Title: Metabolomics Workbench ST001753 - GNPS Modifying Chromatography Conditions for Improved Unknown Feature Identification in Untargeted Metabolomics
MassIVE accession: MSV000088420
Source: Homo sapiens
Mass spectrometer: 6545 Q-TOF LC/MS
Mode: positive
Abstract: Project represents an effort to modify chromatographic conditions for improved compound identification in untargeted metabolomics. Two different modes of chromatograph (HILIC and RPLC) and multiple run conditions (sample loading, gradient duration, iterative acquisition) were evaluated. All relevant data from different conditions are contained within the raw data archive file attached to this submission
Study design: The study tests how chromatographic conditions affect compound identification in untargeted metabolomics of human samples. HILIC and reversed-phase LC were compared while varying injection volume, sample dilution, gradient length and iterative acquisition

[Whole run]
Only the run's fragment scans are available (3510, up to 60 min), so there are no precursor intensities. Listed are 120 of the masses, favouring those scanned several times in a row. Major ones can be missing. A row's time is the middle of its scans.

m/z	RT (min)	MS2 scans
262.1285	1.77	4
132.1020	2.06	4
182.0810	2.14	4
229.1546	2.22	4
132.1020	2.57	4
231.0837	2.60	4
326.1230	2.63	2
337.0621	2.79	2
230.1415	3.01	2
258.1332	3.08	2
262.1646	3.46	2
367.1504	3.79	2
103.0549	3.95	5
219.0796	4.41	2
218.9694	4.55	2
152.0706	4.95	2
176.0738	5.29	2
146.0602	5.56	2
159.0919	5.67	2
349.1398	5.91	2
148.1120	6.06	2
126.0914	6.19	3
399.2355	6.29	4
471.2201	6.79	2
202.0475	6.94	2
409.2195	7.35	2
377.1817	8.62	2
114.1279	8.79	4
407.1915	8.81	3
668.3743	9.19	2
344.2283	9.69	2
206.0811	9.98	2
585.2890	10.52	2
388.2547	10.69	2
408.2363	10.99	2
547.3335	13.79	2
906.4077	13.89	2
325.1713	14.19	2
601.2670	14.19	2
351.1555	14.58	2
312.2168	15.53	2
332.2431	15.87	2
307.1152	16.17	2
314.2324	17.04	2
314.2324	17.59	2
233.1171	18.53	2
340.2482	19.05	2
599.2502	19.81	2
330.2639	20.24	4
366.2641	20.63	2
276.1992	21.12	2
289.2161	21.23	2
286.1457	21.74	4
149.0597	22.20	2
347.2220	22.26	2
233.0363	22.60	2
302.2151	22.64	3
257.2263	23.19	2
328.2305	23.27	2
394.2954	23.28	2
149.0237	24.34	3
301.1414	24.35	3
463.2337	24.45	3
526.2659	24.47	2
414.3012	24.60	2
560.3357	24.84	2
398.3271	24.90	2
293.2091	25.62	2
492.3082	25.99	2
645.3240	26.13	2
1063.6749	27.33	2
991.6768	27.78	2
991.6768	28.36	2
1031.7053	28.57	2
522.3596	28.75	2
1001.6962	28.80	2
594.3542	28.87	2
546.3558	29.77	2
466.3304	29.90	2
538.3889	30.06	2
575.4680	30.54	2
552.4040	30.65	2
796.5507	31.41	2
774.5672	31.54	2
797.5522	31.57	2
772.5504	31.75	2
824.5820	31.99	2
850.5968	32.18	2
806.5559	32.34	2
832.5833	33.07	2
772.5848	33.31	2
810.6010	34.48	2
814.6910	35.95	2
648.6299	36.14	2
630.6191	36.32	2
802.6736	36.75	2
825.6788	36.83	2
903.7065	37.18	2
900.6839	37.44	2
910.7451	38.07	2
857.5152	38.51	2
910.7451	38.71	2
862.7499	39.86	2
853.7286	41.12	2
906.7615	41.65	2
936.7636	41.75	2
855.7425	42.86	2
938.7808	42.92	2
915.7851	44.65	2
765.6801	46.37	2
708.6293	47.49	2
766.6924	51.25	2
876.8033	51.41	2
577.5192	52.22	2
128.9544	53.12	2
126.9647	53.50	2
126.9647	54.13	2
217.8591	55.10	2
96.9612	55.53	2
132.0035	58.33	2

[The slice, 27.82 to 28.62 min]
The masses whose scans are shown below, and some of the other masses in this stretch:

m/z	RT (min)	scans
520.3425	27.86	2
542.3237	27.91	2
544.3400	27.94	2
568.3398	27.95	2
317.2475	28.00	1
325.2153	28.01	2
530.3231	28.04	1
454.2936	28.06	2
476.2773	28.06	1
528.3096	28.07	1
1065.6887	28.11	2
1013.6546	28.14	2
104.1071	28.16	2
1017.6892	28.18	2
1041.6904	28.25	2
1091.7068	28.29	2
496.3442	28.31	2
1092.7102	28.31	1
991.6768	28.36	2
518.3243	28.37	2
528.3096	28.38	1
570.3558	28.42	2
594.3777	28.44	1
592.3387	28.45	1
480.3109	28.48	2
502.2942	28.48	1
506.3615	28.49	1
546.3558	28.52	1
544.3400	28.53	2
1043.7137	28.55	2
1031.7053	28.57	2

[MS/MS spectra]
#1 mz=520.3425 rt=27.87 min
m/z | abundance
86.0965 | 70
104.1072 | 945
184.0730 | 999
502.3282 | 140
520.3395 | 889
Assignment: Level 3: LPC 18:2 | C26H50NO7P | [M+H]+.
Peaks:
520.3395 C26H51NO7P+ (precursor)
502.3282 C26H49NO6P+
184.0730 C5H15NO4P+
104.1072 C5H14NO+
86.0965 C5H12N+

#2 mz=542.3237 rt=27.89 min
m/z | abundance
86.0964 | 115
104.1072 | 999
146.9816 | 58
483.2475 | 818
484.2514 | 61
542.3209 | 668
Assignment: Comes out with scan 1, and together they fit one molecule, C26H50NO7P, as [M+H]+ there and [M+Na]+ here. The ion is then C26H50NNaO7P+.
Peaks:
542.3209 C26H50NNaO7P+ (precursor)
483.2475 C23H41NaO7P+
146.9816 C2H5NaO4P+
104.1072 C5H14NO+
86.0964 C5H12N+

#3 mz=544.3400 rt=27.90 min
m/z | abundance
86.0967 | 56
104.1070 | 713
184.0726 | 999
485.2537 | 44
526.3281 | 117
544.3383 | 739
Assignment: Fragments are those of a lysophosphatidylcholine. Mass fits LPC 20:4, C28H50NO7P, as [M+H]+.
Peaks:
544.3383 C28H51NO7P+ (precursor)
526.3281 C28H49NO6P+
184.0726 C5H15NO4P+
104.1070 C5H14NO+
86.0967 C5H12N+

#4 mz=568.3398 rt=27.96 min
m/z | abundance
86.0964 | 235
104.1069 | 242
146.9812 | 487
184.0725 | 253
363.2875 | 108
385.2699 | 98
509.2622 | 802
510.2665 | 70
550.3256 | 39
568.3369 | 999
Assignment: Likely formula C28H52NO7P ([M+Na]+, ion C28H52NNaO7P+). (p = 0.76). Likely class: Glycerophospholipids.
Peaks:
568.3369 C28H52NNaO7P+ (precursor)
550.3256 C28H50NNaO6P+
509.2622 C25H43NaO7P+
146.9812 C2H5NaO4P+
104.1069 C5H14NO+
86.0964 C5H12N+

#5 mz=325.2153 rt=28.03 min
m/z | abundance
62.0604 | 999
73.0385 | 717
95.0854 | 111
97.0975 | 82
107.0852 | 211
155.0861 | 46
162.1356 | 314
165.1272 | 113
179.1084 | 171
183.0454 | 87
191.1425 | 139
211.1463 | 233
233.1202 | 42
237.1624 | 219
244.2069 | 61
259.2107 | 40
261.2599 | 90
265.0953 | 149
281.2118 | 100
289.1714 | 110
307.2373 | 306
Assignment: Best ion formula, uncertain: C22H29O2+. A better scan would help confirm this. Much of the strong signal is not assigned to this ion.

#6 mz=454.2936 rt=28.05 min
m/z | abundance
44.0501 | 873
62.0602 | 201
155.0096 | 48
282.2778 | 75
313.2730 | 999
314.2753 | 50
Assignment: lysophosphatidylethanolamine; LPE 16:0; C21H44NO7P; [M+H]+. Branching and the place of the chain on the backbone are not determined.
Peaks:
313.2730 C19H37O3+
282.2778 C18H36NO+
155.0096 C3H8O5P+
62.0602 C2H8NO+
44.0501 C2H6N+

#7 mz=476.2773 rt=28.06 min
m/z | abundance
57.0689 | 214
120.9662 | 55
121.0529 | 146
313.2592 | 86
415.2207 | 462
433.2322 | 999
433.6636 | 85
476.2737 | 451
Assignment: Comes out with scan 6, and the two masses fit one molecule, C21H44NO7P, as [M+H]+ there and [M+Na]+ here. A weak lead: LPE 16:0, C21H44NO7P, [M+Na]+. (p = 0.56).
Peaks:
476.2737 C21H44NNaO7P+ (precursor)
433.2322 C19H39NaO7P+
415.2207 C19H37NaO6P+
121.0529 C7H7NO+•
57.0689 C4H9+

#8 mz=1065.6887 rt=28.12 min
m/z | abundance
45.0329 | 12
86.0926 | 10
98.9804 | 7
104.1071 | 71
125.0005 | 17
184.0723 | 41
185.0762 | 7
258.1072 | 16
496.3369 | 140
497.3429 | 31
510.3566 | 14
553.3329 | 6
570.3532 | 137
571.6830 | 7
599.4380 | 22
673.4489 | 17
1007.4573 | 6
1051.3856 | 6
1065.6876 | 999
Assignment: By mass alone: 104.1071 C5H14NO+, 45.0329 C2H5O+.

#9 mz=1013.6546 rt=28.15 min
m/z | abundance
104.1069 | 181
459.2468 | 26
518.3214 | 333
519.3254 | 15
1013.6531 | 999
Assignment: Ion formula C48H100N2NaO14P2+; adduct and structure open. A better scan would help confirm this. (p = 0.97).
Peaks:
1013.6531 C48H100N2NaO14P2+ (precursor)
104.1069 C5H14NO+

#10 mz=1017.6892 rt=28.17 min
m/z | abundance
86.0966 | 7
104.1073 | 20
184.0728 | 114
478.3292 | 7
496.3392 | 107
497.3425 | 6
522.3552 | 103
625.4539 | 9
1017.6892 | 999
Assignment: By mass alone: 104.1073 C5H14NO+, 86.0966 C5H12N+.

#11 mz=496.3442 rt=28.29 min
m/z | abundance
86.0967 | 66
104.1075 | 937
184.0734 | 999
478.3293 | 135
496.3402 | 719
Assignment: Best ion formula, uncertain: C24H51NO7P+. (p = 0.87). Likely class: Glycerophospholipids.
Peaks:
496.3402 C24H51NO7P+ (precursor)
478.3293 C24H49NO6P+
184.0734 C5H15NO4P+
104.1075 C5H14NO+
86.0967 C5H12N+

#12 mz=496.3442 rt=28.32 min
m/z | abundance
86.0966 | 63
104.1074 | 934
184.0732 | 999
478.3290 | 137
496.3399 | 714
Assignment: Best ion formula, uncertain: C24H51NO7P+. (p = 0.87). Likely class: Glycerophospholipids.
Peaks:
496.3399 C24H51NO7P+ (precursor)
478.3290 C24H49NO6P+
184.0732 C5H15NO4P+
104.1074 C5H14NO+
86.0966 C5H12N+

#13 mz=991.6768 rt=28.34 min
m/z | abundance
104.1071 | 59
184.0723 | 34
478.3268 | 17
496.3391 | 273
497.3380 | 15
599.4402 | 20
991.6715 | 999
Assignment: Best ion formula, uncertain: C48H101N2O14P2+. (p = 0.82). Likely class: Glycerophospholipids.
Peaks:
991.6715 C48H101N2O14P2+ (precursor)
599.4402 C29H64N2O8P+
478.3268 C24H49NO6P+
184.0723 C5H15NO4P+
104.1071 C5H14NO+

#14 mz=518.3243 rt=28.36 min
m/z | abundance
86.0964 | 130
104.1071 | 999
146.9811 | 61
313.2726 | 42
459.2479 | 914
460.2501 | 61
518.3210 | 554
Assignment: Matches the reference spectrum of LPC 16:0: C24H50NO7P, ion [M+Na]+. Belongs to lysophosphatidylcholine.
Peaks:
518.3210 C24H50NNaO7P+ (precursor)
459.2479 C21H41NaO7P+
313.2726 C19H37O3+
146.9811 C2H5NaO4P+
104.1071 C5H14NO+
86.0964 C5H12N+

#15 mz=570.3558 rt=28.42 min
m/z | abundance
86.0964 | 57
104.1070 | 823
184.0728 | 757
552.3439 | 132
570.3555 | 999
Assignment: [M+H]+ of LPC 22:5, C30H52NO7P (rule-based lipid annotation).
Peaks:
570.3555 C30H53NO7P+ (precursor)
552.3439 C30H51NO6P+
184.0728 C5H15NO4P+
104.1070 C5H14NO+
86.0964 C5H12N+

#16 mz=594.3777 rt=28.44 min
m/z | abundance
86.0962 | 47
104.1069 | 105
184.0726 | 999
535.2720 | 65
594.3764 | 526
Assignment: A weak lead: PC 21:1;O, C29H56NO9P, [M+H]+. (p = 0.54).
Peaks:
594.3764 C29H57NO9P+ (precursor)
184.0726 C5H15NO4P+
104.1069 C5H14NO+
86.0962 C5H12N+

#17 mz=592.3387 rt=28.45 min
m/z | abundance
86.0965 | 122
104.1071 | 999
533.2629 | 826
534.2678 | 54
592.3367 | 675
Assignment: Elutes with scan 15, and the two masses fit one molecule, C30H52NO7P, as [M+H]+ there and [M+Na]+ here. A weak lead: LPC 22:5, C30H52NO7P, [M+Na]+. (p = 0.57).
Peaks:
592.3367 C30H52NNaO7P+ (precursor)
533.2629 C27H43NaO7P+
104.1071 C5H14NO+
86.0965 C5H12N+

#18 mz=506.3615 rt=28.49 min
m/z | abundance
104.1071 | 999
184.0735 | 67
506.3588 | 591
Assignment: Probably LPC O-18:2, C26H52NO6P, as [M+H]+. (p = 0.77).
Peaks:
506.3588 C26H53NO6P+ (precursor)
184.0735 C5H15NO4P+
104.1071 C5H14NO+

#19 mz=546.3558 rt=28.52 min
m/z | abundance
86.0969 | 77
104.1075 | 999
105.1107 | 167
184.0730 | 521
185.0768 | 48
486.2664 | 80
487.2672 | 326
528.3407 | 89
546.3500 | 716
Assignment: By mass alone: 104.1075 C5H14NO+, 86.0969 C5H12N+.

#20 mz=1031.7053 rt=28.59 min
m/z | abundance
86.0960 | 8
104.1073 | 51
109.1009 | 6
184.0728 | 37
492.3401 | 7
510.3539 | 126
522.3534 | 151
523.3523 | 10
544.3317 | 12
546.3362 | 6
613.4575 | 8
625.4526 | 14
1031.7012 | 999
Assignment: By mass alone: 104.1073 C5H14NO+, 86.0960 C5H12N+.

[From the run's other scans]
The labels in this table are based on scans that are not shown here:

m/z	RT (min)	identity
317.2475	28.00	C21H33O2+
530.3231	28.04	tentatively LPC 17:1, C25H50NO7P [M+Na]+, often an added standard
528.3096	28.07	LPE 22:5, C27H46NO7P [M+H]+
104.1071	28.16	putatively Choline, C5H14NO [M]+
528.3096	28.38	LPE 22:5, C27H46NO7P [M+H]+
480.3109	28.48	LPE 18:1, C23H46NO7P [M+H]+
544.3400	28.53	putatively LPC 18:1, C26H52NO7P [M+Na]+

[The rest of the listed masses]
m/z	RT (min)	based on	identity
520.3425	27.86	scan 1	LPC 18:2, C26H50NO7P [M+H]+
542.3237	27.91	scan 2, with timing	probably [M+Na]+ of the molecule that gives 520.3425 (LPC 18:2)
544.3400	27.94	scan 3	LPC 20:4, C28H50NO7P [M+H]+
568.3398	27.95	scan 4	probably C28H52NO7P [M+Na]+
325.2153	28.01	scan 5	tentatively C22H29O2+ (the spectrum may be mixed)
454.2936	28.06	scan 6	LPE 16:0, C21H44NO7P [M+H]+
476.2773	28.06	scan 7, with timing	probably [M+Na]+ of the molecule that gives 454.2936 (LPE 16:0)
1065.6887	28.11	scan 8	not assigned
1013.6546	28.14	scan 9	probably C48H100N2NaO14P2+
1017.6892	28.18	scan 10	not assigned
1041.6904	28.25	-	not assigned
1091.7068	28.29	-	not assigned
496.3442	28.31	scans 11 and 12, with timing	probably [M+H]+ of the molecule that gives 518.3243 (putatively LPC 16:0)
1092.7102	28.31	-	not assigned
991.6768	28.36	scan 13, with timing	probably [2M+H]+ of the molecule that gives 518.3243 (putatively LPC 16:0)
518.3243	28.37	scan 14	putatively LPC 16:0, C24H50NO7P [M+Na]+
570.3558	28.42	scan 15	LPC 22:5, C30H52NO7P [M+H]+
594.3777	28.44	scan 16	tentatively PC 21:1;O, C29H56NO9P [M+H]+
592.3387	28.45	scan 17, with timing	probably [M+Na]+ of the molecule that gives 570.3558 (LPC 22:5)
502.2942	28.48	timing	probably [M+Na]+ of the molecule that gives 480.3109 (LPE 18:1)
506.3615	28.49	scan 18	likely LPC O-18:2, C26H52NO6P [M+H]+
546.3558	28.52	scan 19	not assigned
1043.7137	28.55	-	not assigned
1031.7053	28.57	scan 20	not assigned

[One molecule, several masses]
- At 27.86 min, 2 masses probably come from one molecule, LPC 18:2 (C26H50NO7P): 520.3425 [M+H]+ and 542.3237 [M+Na]+.
- At 28.06 min, 2 masses probably come from one molecule, LPE 16:0 (C21H44NO7P): 454.2936 [M+H]+ and 476.2773 [M+Na]+.
- At 28.37 min, 3 masses probably come from one molecule, putatively LPC 16:0 (C24H50NO7P): 518.3243 [M+Na]+, 496.3442 [M+H]+ and 991.6768 [2M+H]+.
- At 28.42 min, 2 masses probably come from one molecule, LPC 22:5 (C30H52NO7P): 570.3558 [M+H]+ and 592.3387 [M+Na]+.
- At 28.48 min, 2 masses probably come from one molecule, LPE 18:1 (C23H46NO7P): 480.3109 [M+H]+ and 502.2942 [M+Na]+.